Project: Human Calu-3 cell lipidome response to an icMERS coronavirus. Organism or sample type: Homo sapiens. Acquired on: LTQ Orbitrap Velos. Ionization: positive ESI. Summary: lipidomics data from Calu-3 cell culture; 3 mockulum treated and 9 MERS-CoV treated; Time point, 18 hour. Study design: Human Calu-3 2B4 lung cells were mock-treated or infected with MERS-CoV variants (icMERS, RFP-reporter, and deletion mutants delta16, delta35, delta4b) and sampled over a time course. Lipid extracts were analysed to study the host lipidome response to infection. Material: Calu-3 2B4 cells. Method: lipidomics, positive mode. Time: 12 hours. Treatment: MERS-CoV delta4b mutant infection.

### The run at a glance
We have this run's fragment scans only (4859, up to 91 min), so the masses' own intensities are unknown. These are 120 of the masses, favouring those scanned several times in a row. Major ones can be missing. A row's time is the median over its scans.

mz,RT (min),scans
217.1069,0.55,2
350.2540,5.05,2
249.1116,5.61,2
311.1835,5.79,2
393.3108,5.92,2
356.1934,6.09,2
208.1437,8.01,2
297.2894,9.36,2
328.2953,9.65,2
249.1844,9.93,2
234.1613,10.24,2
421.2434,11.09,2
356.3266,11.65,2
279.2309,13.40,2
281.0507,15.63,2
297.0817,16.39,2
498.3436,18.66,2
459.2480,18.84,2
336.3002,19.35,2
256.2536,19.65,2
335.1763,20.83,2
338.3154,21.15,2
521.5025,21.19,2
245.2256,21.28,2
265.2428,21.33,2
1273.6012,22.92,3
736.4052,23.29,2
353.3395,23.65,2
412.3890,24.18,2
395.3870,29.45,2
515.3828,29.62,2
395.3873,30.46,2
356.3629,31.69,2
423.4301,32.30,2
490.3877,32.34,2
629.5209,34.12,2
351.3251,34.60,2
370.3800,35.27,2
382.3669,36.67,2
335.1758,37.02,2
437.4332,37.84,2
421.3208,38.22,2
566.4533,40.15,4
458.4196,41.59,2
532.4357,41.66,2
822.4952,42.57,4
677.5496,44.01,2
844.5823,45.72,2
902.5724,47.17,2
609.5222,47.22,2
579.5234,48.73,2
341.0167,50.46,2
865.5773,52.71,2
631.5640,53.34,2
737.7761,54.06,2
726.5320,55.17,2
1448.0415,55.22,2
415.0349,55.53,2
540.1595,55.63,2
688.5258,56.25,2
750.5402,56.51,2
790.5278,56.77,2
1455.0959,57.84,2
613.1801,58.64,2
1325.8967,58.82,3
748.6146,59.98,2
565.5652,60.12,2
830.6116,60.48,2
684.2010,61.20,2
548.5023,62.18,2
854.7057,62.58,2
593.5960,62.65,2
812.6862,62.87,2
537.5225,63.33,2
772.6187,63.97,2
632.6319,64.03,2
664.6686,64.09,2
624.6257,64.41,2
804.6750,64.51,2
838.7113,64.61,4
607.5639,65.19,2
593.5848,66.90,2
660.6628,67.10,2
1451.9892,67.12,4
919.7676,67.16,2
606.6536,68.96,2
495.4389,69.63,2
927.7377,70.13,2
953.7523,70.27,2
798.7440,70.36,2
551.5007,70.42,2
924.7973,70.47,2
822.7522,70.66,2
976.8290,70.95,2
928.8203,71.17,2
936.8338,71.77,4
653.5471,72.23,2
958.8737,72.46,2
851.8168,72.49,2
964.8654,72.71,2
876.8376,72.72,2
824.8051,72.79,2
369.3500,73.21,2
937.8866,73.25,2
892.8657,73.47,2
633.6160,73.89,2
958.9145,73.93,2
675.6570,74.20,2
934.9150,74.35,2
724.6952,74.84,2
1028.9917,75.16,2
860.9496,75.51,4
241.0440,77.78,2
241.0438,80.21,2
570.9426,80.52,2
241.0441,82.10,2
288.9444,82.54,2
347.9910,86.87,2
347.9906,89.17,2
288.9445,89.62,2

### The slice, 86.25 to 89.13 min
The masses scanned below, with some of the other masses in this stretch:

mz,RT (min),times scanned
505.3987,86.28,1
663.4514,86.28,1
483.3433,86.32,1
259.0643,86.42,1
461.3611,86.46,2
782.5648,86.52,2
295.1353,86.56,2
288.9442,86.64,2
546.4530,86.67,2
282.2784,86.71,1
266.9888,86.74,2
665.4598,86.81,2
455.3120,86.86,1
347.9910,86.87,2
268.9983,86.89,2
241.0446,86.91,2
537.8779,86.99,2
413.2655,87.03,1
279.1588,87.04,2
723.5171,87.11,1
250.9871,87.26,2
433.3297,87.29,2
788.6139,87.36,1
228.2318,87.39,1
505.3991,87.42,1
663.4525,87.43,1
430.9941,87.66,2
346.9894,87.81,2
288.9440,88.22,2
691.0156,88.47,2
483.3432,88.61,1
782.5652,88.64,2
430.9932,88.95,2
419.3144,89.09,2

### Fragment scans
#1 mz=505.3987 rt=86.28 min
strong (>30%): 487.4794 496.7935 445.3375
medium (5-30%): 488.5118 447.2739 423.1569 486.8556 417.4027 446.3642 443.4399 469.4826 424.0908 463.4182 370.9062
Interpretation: Ion formula probably C30H53N2O4+. A better scan would help confirm this. Some main peaks are unassigned, so the spectrum may be mixed.

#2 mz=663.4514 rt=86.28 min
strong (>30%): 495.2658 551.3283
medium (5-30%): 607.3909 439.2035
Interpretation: [M+H]+ of C42H63O4P; best candidate, uncertain: Tris(2,4-di-tert-butylphenyl)phosphate, CC(C)(C)c1ccc(OP(=O)(Oc2ccc(C(C)(C)C)cc2C(C)(C)C)Oc2ccc(C(C)(C)C)cc2C(C)(C)C)c(C(C)(C)C)c1. Estimated probability 0.54. Class: Organic phosphoric acids and derivatives.
Candidates for C42H63O4P [M+H]+, with the chance of each: 54% Tris(2,4-di-tert-butylphenyl)phosphate, CC(C)(C)c1ccc(OP(=O)(Oc2ccc(C(C)(C)C)cc2C(C)(C)C)Oc2ccc(C(C)(C)C)cc2C(C)(C)C)c(C(C)(C)C)c1; 4% tris(3,5-ditert-butylphenyl) phosphate, CC(C)(C)c1cc(OP(=O)(Oc2cc(C(C)(C)C)cc(C(C)(C)C)c2)Oc2cc(C(C)(C)C)cc(C(C)(C)C)c2)cc(C(C)(C)C)c1; 42% none of these
Assigned peaks: 439.2035 = C26H32O4P+; 495.2658 = C30H40O4P+; 551.3283 = C34H48O4P+; 607.3909 = C38H56O4P+ (loss of C4H8)

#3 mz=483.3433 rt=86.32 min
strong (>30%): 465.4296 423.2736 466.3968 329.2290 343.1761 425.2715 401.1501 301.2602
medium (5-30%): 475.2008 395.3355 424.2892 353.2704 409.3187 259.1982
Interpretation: Ion formula probably C29H48NaO4+. This ion alone may not settle the call.

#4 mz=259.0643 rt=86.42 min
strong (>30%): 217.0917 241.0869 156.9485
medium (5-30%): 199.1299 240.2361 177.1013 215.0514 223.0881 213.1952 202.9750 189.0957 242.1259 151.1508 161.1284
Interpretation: Losses from the precursor: HCl to 223.0881. No confident formula. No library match.

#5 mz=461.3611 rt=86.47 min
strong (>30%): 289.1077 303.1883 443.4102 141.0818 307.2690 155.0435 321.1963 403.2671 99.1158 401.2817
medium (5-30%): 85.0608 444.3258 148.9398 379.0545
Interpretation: Ion formula probably C29H49O4+. A better scan would help confirm this. Some main peaks are unassigned, so the spectrum may be mixed.

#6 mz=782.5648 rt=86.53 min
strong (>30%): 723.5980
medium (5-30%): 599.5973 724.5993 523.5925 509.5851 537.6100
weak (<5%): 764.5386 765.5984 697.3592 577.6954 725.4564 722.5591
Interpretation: The ion is C42H82NNaO8P+. A better scan would help confirm this.

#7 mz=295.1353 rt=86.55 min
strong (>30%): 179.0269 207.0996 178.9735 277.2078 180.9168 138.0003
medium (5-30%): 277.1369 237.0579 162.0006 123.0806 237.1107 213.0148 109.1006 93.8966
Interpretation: Low-mass fragments fit 123.0806 C8H11O+, 109.1006 C8H13+. No confident formula. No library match.

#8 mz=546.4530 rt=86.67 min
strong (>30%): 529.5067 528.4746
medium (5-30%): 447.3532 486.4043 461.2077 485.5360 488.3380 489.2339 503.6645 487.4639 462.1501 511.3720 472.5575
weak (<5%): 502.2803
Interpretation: Ion formula probably C34H60NO4+. A better scan would help confirm this.

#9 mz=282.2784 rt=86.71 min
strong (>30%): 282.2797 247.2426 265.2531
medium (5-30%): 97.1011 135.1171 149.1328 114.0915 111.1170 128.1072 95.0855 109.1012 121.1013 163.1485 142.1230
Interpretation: Tentatively the lipid FA 18:1 amide (C18H35NO, [M+H]+). Estimated probability 0.61.
Assigned peaks: 95.0855 = C7H11+; 97.1011 = C7H13+; 109.1012 = C8H13+; 111.1170 = C8H15+; 114.0915 = C6H12NO+; 121.1013 = C9H13+; 128.1072 = C7H14NO+; 135.1171 = C10H15+; 142.1230 = C8H16NO+; 149.1328 = C11H17+; 247.2426 = C18H31+ (loss of H2O + NH3); 265.2531 = C18H33O+ (loss of NH3); 282.2797 = precursor

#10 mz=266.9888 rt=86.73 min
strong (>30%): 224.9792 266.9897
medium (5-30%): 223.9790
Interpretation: Reads as inorganic or metal-containing ion. Estimated probability 0.80.

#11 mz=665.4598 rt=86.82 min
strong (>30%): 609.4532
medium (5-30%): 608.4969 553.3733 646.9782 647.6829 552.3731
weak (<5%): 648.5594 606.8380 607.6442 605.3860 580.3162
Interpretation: Ion formula probably C42H64O4P+. What was isolated is the M+2 isotope of that ion.

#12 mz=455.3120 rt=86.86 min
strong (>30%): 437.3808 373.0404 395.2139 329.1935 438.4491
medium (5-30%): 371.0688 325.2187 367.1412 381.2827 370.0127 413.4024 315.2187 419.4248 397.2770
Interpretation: Ion formula probably C27H44NaO4+. This ion alone may not settle the call.

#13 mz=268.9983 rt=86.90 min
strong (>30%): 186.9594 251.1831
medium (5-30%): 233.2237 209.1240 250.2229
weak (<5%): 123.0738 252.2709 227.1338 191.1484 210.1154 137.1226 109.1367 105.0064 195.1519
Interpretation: Likely salt cluster ion: C6H9O6Na4+. A better scan would help confirm this. Estimated probability 0.95.

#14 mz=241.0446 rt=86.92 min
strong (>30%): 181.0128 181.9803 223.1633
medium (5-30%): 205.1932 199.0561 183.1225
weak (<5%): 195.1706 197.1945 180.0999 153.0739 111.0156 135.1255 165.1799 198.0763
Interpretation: Reads as inorganic or metal-containing ion. A better scan would help confirm this. Estimated probability 0.74.

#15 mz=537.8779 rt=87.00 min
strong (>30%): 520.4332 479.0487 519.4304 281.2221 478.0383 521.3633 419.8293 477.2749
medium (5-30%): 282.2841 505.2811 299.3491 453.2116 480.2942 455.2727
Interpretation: Reads as inorganic or metal-containing ion. A better scan would help confirm this. Estimated probability 0.78.

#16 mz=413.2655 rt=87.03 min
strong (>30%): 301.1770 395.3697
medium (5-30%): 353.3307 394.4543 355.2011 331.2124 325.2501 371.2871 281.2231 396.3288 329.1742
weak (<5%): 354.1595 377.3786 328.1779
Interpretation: Ion formula probably C24H38NaO4+. Estimated probability 0.66. Class: Phenol esters.
Assigned peaks: 301.1770 = C17H26NaO3+; 325.2501 = C21H34NaO+ (loss of C3H4O3)

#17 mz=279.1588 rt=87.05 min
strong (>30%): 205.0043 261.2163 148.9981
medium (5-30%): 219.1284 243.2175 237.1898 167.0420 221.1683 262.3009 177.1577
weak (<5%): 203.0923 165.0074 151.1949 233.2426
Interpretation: The ion is C16H23O4+. A better scan would help confirm this. Some main peaks are unassigned, so the spectrum may be mixed.

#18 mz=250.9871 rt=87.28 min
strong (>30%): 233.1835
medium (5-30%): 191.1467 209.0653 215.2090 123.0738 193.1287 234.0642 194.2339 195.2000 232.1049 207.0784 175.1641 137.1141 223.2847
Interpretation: Reads as inorganic or metal-containing ion. A better scan would help confirm this. Estimated probability 0.78.

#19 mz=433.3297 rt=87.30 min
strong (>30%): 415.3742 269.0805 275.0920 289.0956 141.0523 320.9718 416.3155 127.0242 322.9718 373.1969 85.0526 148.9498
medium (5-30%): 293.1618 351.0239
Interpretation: Ion formula probably C27H45O4+. Some main peaks are unassigned, so the spectrum may be mixed.

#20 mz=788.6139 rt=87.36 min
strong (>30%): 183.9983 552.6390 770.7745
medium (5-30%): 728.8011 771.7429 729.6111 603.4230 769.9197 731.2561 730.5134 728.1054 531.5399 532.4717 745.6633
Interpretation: Ion formula probably C44H87NO8P+.

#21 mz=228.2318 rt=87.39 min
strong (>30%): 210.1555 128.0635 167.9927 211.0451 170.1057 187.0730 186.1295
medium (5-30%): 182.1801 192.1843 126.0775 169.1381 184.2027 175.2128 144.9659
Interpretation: Ion formula probably C14H30NO+. A better scan would help confirm this. Some main peaks are unassigned, so the spectrum may be mixed.

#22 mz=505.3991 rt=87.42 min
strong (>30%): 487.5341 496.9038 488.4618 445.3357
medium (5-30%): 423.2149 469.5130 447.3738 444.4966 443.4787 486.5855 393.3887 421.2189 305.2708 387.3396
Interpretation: Ion formula probably C30H53N2O4+. A better scan would help confirm this. Some main peaks are unassigned, so the spectrum may be mixed.

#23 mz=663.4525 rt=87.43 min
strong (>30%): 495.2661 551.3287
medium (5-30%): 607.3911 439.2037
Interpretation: [M+H]+ of C42H63O4P; best candidate, uncertain: Tris(2,4-di-tert-butylphenyl)phosphate, CC(C)(C)c1ccc(OP(=O)(Oc2ccc(C(C)(C)C)cc2C(C)(C)C)Oc2ccc(C(C)(C)C)cc2C(C)(C)C)c(C(C)(C)C)c1. Estimated probability 0.54. Class: Organic phosphoric acids and derivatives.
Candidates for C42H63O4P [M+H]+, with the chance of each: 54% Tris(2,4-di-tert-butylphenyl)phosphate, CC(C)(C)c1ccc(OP(=O)(Oc2ccc(C(C)(C)C)cc2C(C)(C)C)Oc2ccc(C(C)(C)C)cc2C(C)(C)C)c(C(C)(C)C)c1; 4% tris(3,5-ditert-butylphenyl) phosphate, CC(C)(C)c1cc(OP(=O)(Oc2cc(C(C)(C)C)cc(C(C)(C)C)c2)Oc2cc(C(C)(C)C)cc(C(C)(C)C)c2)cc(C(C)(C)C)c1; 42% none of these
Assigned peaks: 439.2037 = C26H32O4P+; 495.2661 = C30H40O4P+; 551.3287 = C34H48O4P+; 607.3911 = C38H56O4P+ (loss of C4H8)

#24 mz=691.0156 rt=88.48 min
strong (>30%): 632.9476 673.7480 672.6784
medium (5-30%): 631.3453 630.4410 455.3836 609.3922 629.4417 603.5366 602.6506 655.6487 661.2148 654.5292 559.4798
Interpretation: Reads as inorganic or metal-containing ion. A better scan would help confirm this. Estimated probability 0.78.

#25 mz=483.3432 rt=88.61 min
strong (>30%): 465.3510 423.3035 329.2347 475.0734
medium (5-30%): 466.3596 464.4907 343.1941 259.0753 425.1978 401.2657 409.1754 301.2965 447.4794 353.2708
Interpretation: Ion formula probably C29H48NaO4+. This ion alone may not settle the call.

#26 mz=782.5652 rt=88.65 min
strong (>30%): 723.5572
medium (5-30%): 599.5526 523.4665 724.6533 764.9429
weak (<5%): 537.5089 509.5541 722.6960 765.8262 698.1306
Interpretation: [M+Na]+ of PC 34:1, C42H82NO8P. A better scan would help confirm this. Estimated probability 0.90.
Assigned peaks: 599.5526 = C37H76O3P+

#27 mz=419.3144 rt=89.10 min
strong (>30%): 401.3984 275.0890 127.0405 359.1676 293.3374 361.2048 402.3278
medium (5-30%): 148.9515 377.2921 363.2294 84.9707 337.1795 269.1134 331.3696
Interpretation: Ion formula probably C26H43O4+. Some main peaks are unassigned, so the spectrum may be mixed.

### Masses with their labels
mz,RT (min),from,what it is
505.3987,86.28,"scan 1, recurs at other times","tentatively C30H53N2O4+ (the spectrum may be mixed) (perhaps background, or a peak's tail)"
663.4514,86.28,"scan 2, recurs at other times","tentatively Tris(2,4-di-tert-butylphenyl)phosphate, C42H63O4P [M+H]+, usually a lab contaminant (perhaps background, or a peak's tail)"
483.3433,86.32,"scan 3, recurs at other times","tentatively C29H48NaO4+ (perhaps background, or a peak's tail)"
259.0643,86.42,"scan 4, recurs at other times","unlabelled (perhaps background, or a peak's tail)"
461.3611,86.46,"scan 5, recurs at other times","tentatively C29H49O4+ (the spectrum may be mixed) (perhaps background, or a peak's tail)"
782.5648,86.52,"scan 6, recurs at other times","probably C42H82NNaO8P+ (perhaps background, or a peak's tail)"
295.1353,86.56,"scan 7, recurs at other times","unlabelled (perhaps background, or a peak's tail)"
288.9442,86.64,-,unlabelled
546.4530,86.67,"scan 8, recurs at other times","tentatively C34H60NO4+ (perhaps background, or a peak's tail)"
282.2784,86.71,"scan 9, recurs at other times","tentatively FA 18:1 amide, C18H35NO [M+H]+, usually a lab contaminant (perhaps background, or a peak's tail)"
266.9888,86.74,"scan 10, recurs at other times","probably an inorganic or metal-containing ion (perhaps background, or a peak's tail)"
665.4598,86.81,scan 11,perhaps an isotope peak of C42H64O4P+
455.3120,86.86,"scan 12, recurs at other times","tentatively C27H44NaO4+ (perhaps background, or a peak's tail)"
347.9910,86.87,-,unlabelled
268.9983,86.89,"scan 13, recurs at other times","probably a salt cluster ion (perhaps background, or a peak's tail)"
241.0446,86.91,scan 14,probably an inorganic or metal-containing ion
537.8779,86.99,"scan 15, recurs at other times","probably an inorganic or metal-containing ion (perhaps background, or a peak's tail)"
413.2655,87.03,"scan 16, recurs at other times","tentatively C24H38NaO4+ (perhaps background, or a peak's tail)"
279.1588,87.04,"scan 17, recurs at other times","probably C16H23O4+ (the spectrum may be mixed) (perhaps background, or a peak's tail)"
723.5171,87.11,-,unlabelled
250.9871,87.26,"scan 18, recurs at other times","probably an inorganic or metal-containing ion (perhaps background, or a peak's tail)"
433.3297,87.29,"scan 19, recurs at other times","tentatively C27H45O4+ (the spectrum may be mixed) (perhaps background, or a peak's tail)"
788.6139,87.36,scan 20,tentatively C44H87NO8P+
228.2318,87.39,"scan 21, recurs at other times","tentatively C14H30NO+ (the spectrum may be mixed) (perhaps background, or a peak's tail)"
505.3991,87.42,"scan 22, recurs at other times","tentatively C30H53N2O4+ (the spectrum may be mixed) (perhaps background, or a peak's tail)"
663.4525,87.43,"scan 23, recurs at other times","tentatively Tris(2,4-di-tert-butylphenyl)phosphate, C42H63O4P [M+H]+, usually a lab contaminant (perhaps background, or a peak's tail)"
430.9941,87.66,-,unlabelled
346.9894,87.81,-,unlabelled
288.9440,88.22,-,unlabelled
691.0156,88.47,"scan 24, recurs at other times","probably an inorganic or metal-containing ion (perhaps background, or a peak's tail)"
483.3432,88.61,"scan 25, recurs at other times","tentatively C29H48NaO4+ (perhaps background, or a peak's tail)"
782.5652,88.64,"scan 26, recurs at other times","likely PC 34:1, C42H82NO8P [M+Na]+ (perhaps background, or a peak's tail)"
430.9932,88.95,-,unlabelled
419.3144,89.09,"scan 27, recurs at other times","tentatively C26H43O4+ (the spectrum may be mixed) (perhaps background, or a peak's tail)"